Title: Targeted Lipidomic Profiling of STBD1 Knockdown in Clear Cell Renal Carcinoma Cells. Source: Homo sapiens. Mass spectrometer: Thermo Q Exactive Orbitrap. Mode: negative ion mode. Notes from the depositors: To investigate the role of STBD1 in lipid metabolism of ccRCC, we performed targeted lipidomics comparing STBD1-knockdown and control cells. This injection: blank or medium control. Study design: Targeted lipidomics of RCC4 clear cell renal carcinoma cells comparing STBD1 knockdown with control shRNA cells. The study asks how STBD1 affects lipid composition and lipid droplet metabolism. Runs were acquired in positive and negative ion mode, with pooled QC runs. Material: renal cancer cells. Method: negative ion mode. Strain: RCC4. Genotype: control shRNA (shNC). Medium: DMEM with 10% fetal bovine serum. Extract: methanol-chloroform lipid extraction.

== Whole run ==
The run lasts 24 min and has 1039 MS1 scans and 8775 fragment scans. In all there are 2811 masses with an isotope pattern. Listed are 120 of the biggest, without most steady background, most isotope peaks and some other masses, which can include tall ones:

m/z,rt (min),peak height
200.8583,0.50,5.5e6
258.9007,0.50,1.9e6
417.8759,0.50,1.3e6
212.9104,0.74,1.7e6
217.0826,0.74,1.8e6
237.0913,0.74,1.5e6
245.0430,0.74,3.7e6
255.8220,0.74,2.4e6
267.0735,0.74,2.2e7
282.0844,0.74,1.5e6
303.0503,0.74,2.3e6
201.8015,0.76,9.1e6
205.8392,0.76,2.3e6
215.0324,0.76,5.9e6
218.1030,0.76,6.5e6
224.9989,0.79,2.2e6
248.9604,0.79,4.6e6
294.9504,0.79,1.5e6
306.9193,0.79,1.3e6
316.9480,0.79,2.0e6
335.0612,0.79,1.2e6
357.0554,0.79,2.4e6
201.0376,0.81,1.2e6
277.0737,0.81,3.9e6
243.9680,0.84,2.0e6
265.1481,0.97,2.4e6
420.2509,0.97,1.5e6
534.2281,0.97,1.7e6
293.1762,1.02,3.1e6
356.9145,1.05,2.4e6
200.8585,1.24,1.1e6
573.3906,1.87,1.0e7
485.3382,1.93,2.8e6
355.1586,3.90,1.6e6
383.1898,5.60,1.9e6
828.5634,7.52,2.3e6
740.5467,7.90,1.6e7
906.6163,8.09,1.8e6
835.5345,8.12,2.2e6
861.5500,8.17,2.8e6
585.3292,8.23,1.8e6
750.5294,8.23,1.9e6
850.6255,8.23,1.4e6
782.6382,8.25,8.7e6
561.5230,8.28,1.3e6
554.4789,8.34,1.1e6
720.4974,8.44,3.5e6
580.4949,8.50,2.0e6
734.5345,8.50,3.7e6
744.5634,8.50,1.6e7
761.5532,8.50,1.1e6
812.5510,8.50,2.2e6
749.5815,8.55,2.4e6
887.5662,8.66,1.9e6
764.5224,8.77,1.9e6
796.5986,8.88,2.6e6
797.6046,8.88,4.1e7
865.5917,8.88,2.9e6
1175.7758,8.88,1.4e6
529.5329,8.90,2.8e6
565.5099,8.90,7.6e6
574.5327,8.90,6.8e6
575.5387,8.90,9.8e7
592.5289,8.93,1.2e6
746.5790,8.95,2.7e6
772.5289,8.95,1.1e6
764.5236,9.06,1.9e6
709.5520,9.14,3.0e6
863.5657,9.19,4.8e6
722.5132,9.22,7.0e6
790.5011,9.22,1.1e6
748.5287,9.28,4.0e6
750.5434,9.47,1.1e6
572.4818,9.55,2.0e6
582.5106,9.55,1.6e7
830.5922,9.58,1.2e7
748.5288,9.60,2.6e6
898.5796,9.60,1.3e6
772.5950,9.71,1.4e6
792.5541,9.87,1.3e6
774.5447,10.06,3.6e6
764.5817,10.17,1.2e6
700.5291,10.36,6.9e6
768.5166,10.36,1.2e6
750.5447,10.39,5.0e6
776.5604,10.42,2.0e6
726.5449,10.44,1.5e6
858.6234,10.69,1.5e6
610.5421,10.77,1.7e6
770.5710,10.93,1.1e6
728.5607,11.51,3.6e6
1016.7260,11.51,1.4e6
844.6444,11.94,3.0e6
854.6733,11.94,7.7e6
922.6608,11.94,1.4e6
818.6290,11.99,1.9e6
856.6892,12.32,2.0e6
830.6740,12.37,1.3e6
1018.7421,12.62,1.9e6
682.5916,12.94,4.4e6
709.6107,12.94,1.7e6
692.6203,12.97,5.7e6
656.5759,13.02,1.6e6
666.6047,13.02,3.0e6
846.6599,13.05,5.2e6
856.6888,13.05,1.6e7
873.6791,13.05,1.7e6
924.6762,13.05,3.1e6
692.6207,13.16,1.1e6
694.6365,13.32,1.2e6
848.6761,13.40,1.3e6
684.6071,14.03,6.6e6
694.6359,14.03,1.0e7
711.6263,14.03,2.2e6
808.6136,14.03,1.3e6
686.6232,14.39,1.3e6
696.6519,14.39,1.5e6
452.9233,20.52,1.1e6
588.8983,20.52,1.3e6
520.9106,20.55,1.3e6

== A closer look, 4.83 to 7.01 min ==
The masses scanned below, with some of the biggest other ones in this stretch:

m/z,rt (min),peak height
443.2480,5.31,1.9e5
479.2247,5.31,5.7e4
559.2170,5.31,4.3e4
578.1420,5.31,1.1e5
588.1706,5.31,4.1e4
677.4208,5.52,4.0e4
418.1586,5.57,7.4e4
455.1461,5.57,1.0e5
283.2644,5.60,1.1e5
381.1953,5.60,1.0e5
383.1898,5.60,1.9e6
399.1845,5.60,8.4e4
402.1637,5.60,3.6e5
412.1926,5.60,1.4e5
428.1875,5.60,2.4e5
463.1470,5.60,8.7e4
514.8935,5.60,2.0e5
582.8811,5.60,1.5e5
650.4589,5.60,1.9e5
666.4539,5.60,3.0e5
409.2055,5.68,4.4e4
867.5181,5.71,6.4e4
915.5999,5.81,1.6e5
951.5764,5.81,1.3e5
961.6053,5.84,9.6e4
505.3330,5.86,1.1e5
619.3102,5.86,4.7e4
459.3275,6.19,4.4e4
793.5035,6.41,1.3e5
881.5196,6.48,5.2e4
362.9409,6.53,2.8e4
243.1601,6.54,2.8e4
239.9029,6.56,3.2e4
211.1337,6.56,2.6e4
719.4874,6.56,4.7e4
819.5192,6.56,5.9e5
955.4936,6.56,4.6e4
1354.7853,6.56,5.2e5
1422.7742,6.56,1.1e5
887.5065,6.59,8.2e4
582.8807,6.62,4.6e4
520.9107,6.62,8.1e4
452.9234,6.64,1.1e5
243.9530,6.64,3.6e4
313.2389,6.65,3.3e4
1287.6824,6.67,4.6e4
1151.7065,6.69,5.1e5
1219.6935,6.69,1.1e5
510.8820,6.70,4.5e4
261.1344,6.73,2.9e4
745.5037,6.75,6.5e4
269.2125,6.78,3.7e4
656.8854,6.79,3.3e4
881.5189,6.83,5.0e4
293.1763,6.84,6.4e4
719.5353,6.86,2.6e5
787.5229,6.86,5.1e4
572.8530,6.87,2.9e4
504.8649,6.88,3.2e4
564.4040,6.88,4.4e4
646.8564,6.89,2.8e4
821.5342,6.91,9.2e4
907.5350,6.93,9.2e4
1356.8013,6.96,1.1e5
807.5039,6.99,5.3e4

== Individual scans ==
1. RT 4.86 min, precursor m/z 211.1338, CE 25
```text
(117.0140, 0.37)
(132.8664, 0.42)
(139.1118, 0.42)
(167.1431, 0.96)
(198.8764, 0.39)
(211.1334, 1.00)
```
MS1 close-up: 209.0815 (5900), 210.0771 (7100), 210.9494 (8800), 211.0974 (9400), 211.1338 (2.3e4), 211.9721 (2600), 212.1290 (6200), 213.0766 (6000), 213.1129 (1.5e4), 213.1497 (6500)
Tentative composition C12H19O3-.

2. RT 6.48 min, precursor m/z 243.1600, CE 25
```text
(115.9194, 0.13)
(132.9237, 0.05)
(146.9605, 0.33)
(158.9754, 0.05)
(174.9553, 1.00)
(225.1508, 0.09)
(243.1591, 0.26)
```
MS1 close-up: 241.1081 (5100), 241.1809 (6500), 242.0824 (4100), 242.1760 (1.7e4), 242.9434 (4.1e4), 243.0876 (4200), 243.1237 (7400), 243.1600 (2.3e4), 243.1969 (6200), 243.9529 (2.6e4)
Tentative composition C13H23O4-. Some main peaks are unassigned, so the spectrum may be mixed. The spectrum may be mixed.

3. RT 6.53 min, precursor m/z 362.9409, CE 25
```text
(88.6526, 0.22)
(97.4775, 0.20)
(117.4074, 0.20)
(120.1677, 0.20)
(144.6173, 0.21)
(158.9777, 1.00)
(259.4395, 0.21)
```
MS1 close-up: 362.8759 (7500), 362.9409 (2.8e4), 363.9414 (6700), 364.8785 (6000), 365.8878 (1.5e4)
Reads as inorganic or metal-containing ion. A better scan would help confirm this.

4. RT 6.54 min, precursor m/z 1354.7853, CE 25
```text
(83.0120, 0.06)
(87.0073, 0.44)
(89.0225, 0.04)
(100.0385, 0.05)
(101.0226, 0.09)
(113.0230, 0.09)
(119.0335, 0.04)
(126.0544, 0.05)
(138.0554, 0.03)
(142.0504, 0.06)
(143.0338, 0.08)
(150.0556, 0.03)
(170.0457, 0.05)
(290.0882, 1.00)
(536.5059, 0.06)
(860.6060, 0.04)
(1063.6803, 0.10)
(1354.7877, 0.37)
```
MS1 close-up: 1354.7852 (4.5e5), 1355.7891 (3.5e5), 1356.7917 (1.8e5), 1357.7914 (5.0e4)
Tentatively CCCCCCCCCCCCCC=CC(O)C(COC1OC(CO)C(OC2OC(CO)C(OC3OC(COC4(C(=O)O)CC(O)C(NC(C)=O)C(C(O)C(O)CO)O4)C(O)C(O)C3NC(C)=O)C(O)C2O)C(O)C1O)NC(=O)CCCCCCCCCCCCCCC or a related isomer (C65H117N3O26, [M-H]-). Likely class: Sphingolipids.
Peak assignments:
- 1354.7877: precursor
- 1063.6803: C55H99O19-
- 860.6060: C41H86N3O15-
- 290.0882: C11H16NO8-
- 170.0457: C7H8NO4-
- 142.0504: C6H8NO3-

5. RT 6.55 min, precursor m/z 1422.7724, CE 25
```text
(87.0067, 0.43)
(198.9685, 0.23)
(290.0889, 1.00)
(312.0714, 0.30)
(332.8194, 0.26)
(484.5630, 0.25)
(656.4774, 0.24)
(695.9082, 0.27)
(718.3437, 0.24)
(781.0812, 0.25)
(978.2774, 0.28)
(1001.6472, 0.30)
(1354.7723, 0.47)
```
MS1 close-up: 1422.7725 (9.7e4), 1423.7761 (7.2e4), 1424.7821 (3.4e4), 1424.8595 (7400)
Comes out with scan 4, and the two masses fit one molecule, C65H117N3O26, as [M-H]- there and [M-H+HCOONa]- here. That would make the ion C66H117N3NaO28-.

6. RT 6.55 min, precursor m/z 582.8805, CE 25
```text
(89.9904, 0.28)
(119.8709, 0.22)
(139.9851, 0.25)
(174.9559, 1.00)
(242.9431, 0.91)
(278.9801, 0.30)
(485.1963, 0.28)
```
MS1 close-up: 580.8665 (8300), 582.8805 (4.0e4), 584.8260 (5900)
Reads as inorganic or metal-containing ion.

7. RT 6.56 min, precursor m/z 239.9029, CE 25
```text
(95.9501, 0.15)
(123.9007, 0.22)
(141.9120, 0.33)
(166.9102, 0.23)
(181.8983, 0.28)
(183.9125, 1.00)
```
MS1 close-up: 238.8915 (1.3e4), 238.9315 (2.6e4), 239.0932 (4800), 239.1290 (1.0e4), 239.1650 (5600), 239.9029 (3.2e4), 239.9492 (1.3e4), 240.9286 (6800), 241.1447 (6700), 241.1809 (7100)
Reads as inorganic or metal-containing ion.

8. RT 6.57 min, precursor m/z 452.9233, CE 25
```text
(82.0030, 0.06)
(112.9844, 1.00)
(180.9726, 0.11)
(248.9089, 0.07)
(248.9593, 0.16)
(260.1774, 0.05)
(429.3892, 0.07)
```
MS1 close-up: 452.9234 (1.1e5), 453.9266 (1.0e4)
Reads as inorganic or metal-containing ion.

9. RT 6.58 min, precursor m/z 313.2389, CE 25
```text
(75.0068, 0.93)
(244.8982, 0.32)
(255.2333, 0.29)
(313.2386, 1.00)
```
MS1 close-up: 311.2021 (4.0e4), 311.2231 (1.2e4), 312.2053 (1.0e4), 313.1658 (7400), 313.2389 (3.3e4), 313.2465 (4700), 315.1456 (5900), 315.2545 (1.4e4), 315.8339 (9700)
Tentative composition C18H33O4-. A better scan would help confirm this.

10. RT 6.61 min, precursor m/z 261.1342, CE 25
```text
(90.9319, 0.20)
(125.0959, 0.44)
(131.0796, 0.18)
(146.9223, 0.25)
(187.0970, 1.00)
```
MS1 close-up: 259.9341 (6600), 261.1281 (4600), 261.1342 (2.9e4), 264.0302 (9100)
Tentative composition C12H21O6-.

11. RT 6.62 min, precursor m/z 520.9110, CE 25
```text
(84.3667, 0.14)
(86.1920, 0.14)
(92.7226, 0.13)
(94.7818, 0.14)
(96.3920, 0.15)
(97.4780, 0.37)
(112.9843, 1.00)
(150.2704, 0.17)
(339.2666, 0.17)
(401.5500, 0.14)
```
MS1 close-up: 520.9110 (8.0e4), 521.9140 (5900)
Reads as inorganic or metal-containing ion. A better scan would help confirm this.

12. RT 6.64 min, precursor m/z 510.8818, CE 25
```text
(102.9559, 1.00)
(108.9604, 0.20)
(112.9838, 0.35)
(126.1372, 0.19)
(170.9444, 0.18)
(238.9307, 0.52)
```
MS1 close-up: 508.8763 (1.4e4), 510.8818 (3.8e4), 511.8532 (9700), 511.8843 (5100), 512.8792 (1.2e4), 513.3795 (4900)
Reads as inorganic or metal-containing ion.

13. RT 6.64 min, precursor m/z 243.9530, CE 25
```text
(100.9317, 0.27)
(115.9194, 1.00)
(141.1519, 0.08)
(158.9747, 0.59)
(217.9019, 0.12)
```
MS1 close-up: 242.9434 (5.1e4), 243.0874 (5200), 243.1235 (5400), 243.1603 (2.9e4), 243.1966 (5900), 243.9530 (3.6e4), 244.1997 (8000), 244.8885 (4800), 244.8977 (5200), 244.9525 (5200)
Reads as inorganic or metal-containing ion.

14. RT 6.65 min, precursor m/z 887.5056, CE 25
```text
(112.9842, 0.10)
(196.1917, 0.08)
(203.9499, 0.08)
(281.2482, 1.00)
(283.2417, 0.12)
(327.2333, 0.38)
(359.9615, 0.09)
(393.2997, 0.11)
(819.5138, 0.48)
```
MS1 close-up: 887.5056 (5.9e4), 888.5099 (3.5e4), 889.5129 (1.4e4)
Tentative composition C47H77NaO12P-.
Peak assignments:
- 393.2997: C22H42NaO4-
- 327.2333: C22H31O2-
- 281.2482: C18H33O2-

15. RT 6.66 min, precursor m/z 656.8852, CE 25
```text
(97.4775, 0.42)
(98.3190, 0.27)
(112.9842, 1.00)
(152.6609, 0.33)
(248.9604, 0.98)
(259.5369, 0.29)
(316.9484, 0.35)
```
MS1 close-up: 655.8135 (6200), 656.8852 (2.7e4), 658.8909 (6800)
Likely salt cluster ion: C10O10F15Na4-.

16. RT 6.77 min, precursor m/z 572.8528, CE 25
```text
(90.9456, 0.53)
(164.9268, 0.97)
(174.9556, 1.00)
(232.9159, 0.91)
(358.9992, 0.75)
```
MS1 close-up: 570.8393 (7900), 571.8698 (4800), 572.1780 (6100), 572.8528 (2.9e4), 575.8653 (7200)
Reads as inorganic or metal-containing ion.

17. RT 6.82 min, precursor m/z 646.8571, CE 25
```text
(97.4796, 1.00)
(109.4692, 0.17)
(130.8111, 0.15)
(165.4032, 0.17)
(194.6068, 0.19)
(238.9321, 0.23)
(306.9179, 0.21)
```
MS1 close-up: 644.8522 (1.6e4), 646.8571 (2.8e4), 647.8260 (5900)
Reads as inorganic or metal-containing ion. A better scan would help confirm this.

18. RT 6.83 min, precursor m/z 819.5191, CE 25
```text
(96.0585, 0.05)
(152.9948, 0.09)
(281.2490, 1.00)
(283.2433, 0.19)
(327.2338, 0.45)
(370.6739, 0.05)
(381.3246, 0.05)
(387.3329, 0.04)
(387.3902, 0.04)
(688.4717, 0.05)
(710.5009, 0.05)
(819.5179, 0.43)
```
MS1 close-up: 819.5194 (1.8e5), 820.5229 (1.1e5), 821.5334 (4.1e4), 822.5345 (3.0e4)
Lipid: PG 18:1_22:6 (C46H77O10P, [M-H]-).
Peak assignments:
- 819.5179: precursor
- 327.2338: C22H31O2-
- 283.2433: C21H31-
- 281.2490: C18H33O2-
- 152.9948: C3H6O5P-

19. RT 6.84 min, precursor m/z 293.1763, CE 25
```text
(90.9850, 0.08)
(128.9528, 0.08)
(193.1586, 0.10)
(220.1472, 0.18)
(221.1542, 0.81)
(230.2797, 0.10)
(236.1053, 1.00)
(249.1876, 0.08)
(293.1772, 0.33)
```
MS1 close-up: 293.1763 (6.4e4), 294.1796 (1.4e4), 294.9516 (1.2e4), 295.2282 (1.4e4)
Likely formula C17H26O4 ([M-H]-, ion C17H25O4-).
Peak assignments:
- 293.1772: precursor
- 236.1053: C13H16O4-•
- 221.1542: C14H21O2- loss of C3H4O2
- 220.1472: C14H20O2-•
Possible structures for C17H26O4 [M-H]- (probability):
- CC(C)(C)C1=CC(O)(CCC(=O)O)C=C(C(C)(C)C)C1=O 0.36
- CCOC(=O)C1=CC(O)(C(C)(C)C)C(=O)C(C(C)(C)C)=C1 0.04
- (3,5-ditert-butyl-4-hydroxyphenyl) 3-hydroxypropanoate, CC(C)(C)c1cc(OC(=O)CCO)cc(C(C)(C)C)c1O 0.04
- not listed 0.56

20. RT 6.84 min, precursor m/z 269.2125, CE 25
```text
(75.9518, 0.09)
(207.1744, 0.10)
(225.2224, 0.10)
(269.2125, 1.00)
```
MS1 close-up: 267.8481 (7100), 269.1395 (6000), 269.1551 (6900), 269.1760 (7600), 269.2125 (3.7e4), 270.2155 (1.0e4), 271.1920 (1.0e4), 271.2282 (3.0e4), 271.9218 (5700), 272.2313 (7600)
Composition C16H29O3-; not identified further.
Peak assignments:
- 269.2125: precursor
- 225.2224: C15H29O- loss of CO2
- 207.1744: C14H23O- loss of C2H6O2
Possible structures for C16H30O3 [M-H]- (probability):
- 3-oxopalmitic acid, CCCCCCCCCCCCCC(=O)CC(=O)O 0.22
- not listed 0.78

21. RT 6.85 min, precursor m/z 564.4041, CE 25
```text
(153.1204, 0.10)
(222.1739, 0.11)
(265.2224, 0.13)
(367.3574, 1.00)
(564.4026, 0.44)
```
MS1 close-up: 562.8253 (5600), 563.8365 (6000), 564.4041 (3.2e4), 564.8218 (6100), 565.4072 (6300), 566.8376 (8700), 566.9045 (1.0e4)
Probably LPE 24:0, C29H60NO7P, as [M-H]-.
Peak assignments:
- 564.4026: precursor
- 367.3574: C24H47O2-

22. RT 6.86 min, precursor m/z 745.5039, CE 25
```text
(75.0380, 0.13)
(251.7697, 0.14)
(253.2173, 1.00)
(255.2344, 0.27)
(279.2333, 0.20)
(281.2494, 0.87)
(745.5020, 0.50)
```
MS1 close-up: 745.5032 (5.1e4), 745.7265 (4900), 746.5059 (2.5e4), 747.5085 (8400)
Likely formula C40H75O10P ([M-H]-, ion C40H74O10P-).
Peak assignments:
- 745.5020: precursor
- 281.2494: C18H33O2-
- 279.2333: C18H31O2-
- 253.2173: C16H29O2-

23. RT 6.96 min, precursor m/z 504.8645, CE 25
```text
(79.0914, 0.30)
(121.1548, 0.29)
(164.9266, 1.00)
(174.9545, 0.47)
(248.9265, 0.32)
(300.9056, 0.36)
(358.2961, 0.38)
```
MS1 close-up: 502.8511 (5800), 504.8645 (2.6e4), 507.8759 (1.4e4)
Reads as inorganic or metal-containing ion.

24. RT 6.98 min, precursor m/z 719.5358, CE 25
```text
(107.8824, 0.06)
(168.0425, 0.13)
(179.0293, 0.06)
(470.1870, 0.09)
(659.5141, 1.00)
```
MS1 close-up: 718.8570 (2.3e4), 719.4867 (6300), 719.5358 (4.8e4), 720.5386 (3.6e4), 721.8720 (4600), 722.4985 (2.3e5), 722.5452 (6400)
sphingomyelin; SM 32:1;O2; C37H75N2O6P; [M+HCOO]-.
Peak assignments:
- 659.5141: C36H72N2O6P- loss of C2H4O2
- 168.0425: C4H11NO4P-

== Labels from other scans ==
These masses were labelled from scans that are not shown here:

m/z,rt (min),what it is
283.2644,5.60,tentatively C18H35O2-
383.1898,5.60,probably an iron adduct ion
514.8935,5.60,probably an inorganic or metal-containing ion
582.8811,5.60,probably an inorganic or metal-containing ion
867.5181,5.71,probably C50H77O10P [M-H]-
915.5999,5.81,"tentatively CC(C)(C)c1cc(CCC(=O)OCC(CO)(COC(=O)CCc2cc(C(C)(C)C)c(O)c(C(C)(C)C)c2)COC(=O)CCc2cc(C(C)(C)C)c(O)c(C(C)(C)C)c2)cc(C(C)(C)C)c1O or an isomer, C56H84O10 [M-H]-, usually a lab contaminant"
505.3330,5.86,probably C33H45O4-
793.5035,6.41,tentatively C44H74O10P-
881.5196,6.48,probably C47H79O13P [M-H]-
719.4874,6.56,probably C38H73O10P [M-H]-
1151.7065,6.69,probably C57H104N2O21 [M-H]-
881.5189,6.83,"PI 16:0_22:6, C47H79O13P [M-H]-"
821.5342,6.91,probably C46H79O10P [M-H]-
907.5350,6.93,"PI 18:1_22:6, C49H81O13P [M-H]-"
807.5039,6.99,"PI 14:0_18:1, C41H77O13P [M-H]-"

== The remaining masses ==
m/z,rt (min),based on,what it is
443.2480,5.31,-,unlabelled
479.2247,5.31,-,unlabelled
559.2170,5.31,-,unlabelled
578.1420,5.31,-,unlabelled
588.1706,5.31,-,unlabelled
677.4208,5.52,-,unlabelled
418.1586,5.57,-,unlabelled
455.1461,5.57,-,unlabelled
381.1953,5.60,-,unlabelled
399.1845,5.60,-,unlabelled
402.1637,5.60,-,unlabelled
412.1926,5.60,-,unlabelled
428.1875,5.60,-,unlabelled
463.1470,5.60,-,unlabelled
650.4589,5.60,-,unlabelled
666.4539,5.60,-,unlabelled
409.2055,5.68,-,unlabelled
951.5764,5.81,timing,"probably [M+Cl]- of the molecule that gives 915.5999 (C56H84O10), usually a lab contaminant"
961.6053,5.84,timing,"probably [M+HCOO]- of the molecule that gives 915.5999 (C56H84O10), usually a lab contaminant"
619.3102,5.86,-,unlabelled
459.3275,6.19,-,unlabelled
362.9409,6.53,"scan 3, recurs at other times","probably an inorganic or metal-containing ion (perhaps background, or a peak's tail)"
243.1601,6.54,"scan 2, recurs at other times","tentatively C13H23O4- (the spectrum may be mixed) (perhaps background, or a peak's tail)"
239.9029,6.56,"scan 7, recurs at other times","probably an inorganic or metal-containing ion (perhaps background, or a peak's tail)"
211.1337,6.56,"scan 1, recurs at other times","tentatively C12H19O3- (perhaps background, or a peak's tail)"
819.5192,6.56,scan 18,"PG 18:1_22:6 or its isomer BMP, C46H77O10P [M-H]-"
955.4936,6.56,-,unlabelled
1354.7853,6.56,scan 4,"tentatively CCCCCCCCCCCCCC=CC(O)C(COC1OC(CO)C(OC2OC(CO)C(OC3OC(COC4(C(=O)O)CC(O)C(NC(C)=O)C(C(O)C(O)CO)O4)C(O)C(O)C3NC(C)=O)C(O)C2O)C(O)C1O)NC(=O)CCCCCCCCCCCCCCC or an isomer, C65H117N3O26 [M-H]-"
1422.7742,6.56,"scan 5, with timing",probably [M-H+HCOONa]- of the molecule that gives 1354.7853 (C65H117N3O26)
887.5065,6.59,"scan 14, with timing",probably [M-H+HCOONa]- of the molecule that gives 819.5192 (PG 18:1_22:6 or its isomer BMP)
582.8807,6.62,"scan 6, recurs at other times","probably an inorganic or metal-containing ion (perhaps background, or a peak's tail)"
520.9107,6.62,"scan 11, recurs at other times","probably an inorganic or metal-containing ion (perhaps background, or a peak's tail)"
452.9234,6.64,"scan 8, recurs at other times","probably an inorganic or metal-containing ion (perhaps background, or a peak's tail)"
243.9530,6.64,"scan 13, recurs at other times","probably an inorganic or metal-containing ion (perhaps background, or a peak's tail)"
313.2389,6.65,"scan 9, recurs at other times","tentatively C18H33O4- (perhaps background, or a peak's tail)"
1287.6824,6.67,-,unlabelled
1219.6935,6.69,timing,probably [M-H+HCOONa]- of the molecule that gives 1151.7065 (C57H104N2O21)
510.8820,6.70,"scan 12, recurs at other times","probably an inorganic or metal-containing ion (perhaps background, or a peak's tail)"
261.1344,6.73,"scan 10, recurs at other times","tentatively C12H21O6- (perhaps background, or a peak's tail)"
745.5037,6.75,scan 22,probably C40H75O10P [M-H]-
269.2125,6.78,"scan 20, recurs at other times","C16H29O3- (perhaps background, or a peak's tail)"
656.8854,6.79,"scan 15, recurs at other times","probably a salt cluster ion (perhaps background, or a peak's tail)"
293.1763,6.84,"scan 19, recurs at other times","probably C17H26O4 [M-H]- (perhaps background, or a peak's tail)"
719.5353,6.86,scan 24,"SM 32:1;O2, C37H75N2O6P [M+HCOO]-"
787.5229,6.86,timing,probably [M+HCOO+HCOONa]- of the molecule that gives 719.5353 (SM 32:1;O2)
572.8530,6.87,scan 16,probably an inorganic or metal-containing ion
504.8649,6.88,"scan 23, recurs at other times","probably an inorganic or metal-containing ion (perhaps background, or a peak's tail)"
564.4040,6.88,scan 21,"likely LPE 24:0, C29H60NO7P [M-H]-"
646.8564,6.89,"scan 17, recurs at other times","probably an inorganic or metal-containing ion (perhaps background, or a peak's tail)"
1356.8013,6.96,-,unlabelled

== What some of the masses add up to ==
- At 5.81 min, 3 masses probably come from one molecule, tentatively CC(C)(C)c1cc(CCC(=O)OCC(CO)(COC(=O)CCc2cc(C(C)(C)C)c(O)c(C(C)(C)C)c2)COC(=O)CCc2cc(C(C)(C)C)c(O)c(C(C)(C)C)c2)cc(C(C)(C)C)c1O or an isomer (C56H84O10), usually a lab contaminant: 915.5999 [M-H]-, 961.6053 [M+HCOO]- and 951.5764 [M+Cl]-.
- At 6.56 min, 2 masses probably come from one molecule, PG 18:1_22:6 or its isomer BMP (C46H77O10P): 819.5192 [M-H]- and 887.5065 [M-H+HCOONa]-.
- At 6.56 min, 2 masses probably come from one molecule, tentatively CCCCCCCCCCCCCC=CC(O)C(COC1OC(CO)C(OC2OC(CO)C(OC3OC(COC4(C(=O)O)CC(O)C(NC(C)=O)C(C(O)C(O)CO)O4)C(O)C(O)C3NC(C)=O)C(O)C2O)C(O)C1O)NC(=O)CCCCCCCCCCCCCCC or an isomer (C65H117N3O26): 1354.7853 [M-H]- and 1422.7742 [M-H+HCOONa]-.
- At 6.69 min, 2 masses probably come from one molecule, C57H104N2O21: 1151.7065 [M-H]- and 1219.6935 [M-H+HCOONa]-.
- At 6.86 min, 2 masses probably come from one molecule, SM 32:1;O2 (C37H75N2O6P): 719.5353 [M+HCOO]- and 787.5229 [M+HCOO+HCOONa]-.